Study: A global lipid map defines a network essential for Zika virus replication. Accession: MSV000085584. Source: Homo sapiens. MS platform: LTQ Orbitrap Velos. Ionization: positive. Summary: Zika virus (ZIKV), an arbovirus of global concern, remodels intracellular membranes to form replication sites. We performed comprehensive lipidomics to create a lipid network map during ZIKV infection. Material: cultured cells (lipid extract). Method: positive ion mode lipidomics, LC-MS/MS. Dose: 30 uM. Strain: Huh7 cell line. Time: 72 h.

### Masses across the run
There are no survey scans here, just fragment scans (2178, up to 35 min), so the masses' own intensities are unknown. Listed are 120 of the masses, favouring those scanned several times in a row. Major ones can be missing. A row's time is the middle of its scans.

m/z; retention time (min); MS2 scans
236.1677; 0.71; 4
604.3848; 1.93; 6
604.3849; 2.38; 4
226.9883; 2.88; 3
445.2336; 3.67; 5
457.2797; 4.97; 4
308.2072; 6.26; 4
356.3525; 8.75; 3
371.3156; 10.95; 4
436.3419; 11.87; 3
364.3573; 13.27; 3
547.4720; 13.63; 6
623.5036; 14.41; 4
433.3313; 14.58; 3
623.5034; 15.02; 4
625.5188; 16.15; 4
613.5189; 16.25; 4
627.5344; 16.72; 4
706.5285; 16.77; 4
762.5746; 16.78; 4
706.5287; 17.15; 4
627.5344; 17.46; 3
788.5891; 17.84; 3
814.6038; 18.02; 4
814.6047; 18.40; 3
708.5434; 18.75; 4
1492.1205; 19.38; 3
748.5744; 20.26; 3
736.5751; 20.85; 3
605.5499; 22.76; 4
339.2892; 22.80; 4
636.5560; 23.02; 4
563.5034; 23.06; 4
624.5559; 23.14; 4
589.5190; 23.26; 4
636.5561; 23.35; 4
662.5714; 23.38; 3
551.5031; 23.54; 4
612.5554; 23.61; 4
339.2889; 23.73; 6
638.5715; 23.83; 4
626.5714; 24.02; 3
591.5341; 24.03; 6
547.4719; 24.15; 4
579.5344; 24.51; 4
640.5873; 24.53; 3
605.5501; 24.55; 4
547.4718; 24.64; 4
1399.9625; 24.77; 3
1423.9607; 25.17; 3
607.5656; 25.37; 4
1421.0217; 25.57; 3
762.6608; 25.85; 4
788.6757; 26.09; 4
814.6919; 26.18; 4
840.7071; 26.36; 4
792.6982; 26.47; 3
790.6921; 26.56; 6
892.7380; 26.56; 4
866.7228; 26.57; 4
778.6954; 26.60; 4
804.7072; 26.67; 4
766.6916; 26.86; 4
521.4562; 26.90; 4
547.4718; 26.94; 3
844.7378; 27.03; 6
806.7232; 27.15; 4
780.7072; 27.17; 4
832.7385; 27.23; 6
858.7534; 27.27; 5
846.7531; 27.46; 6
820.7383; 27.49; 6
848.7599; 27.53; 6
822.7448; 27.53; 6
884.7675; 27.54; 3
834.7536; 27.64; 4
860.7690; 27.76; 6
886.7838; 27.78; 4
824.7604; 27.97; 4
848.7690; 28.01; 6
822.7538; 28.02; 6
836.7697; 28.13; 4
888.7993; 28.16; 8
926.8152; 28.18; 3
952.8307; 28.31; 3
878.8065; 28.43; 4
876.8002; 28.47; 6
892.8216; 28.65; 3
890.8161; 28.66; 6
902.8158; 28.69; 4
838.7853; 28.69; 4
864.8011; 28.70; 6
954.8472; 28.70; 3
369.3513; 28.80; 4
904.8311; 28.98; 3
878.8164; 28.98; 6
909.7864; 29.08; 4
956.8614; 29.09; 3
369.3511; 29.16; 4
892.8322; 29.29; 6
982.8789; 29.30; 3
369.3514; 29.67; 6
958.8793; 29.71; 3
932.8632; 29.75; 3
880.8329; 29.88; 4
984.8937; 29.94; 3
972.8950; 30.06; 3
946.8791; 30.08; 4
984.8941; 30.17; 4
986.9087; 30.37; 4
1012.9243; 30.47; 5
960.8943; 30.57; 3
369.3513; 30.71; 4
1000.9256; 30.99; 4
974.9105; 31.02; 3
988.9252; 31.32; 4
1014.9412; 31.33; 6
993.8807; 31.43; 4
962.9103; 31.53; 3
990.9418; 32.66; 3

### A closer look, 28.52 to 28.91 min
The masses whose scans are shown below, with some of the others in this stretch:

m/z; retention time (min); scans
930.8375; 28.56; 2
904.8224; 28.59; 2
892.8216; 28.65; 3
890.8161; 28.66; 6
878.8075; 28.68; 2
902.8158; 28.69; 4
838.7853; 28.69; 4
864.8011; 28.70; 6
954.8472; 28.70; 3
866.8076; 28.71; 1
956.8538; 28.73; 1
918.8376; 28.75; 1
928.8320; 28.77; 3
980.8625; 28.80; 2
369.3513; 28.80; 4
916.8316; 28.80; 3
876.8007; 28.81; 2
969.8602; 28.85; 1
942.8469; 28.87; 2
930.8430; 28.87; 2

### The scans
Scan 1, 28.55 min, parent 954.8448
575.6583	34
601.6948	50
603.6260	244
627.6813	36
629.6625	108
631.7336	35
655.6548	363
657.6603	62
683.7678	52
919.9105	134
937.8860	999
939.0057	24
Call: Best ion formula, uncertain: C61H112NO6+. A better scan would help confirm this. Much of the strong signal is not assigned to this ion.

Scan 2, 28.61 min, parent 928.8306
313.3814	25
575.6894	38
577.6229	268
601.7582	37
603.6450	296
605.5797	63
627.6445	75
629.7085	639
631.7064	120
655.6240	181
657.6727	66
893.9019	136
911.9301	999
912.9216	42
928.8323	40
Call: Best ion formula, uncertain: C59H110NO6+.

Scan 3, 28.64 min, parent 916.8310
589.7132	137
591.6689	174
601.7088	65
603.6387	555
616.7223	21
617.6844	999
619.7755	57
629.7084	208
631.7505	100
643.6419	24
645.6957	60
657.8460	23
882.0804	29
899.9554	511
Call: Best ion formula, uncertain: C58H110NO6+.

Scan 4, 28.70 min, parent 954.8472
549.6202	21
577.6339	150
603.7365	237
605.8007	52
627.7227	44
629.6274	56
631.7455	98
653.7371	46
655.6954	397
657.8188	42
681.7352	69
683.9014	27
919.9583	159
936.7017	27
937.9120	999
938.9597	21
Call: Best ion formula, uncertain: C61H112NO6+. Much of the strong signal is not assigned to this ion.

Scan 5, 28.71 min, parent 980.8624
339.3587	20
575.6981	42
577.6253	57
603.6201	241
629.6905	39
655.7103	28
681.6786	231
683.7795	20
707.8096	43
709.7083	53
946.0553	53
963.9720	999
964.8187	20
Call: Best ion formula, uncertain: C63H114NO6+. Much of the strong signal is not assigned to this ion.

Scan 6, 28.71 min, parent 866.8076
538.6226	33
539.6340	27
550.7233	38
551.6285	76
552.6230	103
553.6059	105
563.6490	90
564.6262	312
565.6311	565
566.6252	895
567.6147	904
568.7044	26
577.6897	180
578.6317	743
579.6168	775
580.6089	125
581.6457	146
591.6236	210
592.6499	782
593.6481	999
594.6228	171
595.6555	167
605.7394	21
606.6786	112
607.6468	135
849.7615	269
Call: Ion formula C54H106NO6+; adduct and structure open. The selected precursor is its M+2 isotope peak.

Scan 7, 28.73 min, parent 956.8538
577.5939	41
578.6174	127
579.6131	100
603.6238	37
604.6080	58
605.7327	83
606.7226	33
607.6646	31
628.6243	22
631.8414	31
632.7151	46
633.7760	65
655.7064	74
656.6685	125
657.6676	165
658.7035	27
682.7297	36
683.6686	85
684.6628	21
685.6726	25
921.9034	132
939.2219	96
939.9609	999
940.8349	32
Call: Best ion formula, uncertain: C61H112NO6+. The selected precursor is its M+2 isotope peak.

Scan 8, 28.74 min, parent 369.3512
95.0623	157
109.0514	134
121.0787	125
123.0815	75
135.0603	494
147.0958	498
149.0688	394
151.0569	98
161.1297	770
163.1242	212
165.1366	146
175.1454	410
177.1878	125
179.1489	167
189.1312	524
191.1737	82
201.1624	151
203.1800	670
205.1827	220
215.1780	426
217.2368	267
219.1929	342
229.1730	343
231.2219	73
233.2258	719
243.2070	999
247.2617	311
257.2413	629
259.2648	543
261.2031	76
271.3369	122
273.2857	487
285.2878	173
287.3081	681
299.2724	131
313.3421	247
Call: Best ion formula, uncertain: C27H45+. A better scan would help confirm this. Much of the strong signal is not assigned to this ion.

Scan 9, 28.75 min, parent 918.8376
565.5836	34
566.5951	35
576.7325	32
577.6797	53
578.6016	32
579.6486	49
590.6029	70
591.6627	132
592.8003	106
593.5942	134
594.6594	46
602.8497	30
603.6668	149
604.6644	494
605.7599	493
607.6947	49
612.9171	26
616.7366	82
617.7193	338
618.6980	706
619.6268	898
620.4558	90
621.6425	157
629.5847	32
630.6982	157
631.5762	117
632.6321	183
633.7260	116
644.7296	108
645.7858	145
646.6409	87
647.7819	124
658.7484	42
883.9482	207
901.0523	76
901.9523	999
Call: Best ion formula, uncertain: C58H110NO6+. The selected precursor is its M+2 isotope peak.

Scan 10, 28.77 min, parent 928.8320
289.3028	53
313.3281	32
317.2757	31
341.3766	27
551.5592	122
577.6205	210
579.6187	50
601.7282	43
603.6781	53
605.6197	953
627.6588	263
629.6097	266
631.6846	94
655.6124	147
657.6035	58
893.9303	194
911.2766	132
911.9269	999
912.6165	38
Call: Best ion formula, uncertain: C59H110NO6+.

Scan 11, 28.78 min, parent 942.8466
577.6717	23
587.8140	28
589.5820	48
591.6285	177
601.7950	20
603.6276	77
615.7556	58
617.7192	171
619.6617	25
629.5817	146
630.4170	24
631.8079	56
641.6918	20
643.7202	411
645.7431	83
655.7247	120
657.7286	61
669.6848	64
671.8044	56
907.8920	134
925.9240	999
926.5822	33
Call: Best ion formula, uncertain: C60H112NO6+. Much of the strong signal is not assigned to this ion.

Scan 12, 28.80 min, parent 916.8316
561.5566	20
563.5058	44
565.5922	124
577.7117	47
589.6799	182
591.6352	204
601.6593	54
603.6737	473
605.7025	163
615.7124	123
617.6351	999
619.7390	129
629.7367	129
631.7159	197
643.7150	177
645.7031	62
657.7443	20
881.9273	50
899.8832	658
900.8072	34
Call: Best ion formula, uncertain: C58H110NO6+.

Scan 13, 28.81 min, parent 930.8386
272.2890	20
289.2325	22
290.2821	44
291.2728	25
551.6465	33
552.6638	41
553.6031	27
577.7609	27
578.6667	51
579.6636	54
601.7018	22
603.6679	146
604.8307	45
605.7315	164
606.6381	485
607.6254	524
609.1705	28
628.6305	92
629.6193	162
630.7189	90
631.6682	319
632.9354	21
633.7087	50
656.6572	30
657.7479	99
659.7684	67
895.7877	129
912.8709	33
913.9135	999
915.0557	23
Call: Best ion formula, uncertain: C59H110NO6+. The selected precursor is its M+2 isotope peak.

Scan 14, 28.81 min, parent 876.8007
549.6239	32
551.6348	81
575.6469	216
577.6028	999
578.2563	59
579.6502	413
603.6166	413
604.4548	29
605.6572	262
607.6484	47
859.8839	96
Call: Best ion formula, uncertain: C55H106NO6+.

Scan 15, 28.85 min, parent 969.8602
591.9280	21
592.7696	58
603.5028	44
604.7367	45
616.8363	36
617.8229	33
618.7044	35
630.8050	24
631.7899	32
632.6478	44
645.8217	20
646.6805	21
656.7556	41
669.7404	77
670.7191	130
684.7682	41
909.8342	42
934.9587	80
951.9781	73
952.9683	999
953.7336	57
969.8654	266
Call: Best ion formula, uncertain: C61H113N2O6+. This ion alone may not settle the call. Much of the strong signal is not assigned to this ion.

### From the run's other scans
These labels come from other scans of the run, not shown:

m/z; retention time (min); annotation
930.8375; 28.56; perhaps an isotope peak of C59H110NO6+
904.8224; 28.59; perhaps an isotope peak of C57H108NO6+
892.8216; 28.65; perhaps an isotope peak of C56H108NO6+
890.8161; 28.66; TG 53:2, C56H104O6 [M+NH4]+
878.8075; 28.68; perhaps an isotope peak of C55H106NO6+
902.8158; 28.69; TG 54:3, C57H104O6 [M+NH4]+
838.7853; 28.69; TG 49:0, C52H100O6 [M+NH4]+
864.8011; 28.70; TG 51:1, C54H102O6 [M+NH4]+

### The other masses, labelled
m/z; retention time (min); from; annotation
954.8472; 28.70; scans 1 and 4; tentatively C61H112NO6+ (the spectrum may be mixed)
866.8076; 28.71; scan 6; perhaps an isotope peak of C54H106NO6+
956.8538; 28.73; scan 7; perhaps an isotope peak of C61H112NO6+
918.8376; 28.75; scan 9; perhaps an isotope peak of C58H110NO6+
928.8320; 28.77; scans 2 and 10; tentatively C59H110NO6+
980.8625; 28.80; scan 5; tentatively C63H114NO6+ (the spectrum may be mixed)
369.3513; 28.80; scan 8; tentatively C27H45+ (the spectrum may be mixed)
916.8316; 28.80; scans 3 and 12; tentatively C58H110NO6+
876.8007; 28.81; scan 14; tentatively C55H106NO6+
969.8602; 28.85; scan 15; tentatively C61H113N2O6+ (the spectrum may be mixed)
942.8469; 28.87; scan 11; tentatively C60H112NO6+ (the spectrum may be mixed)
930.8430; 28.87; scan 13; perhaps an isotope peak of C59H110NO6+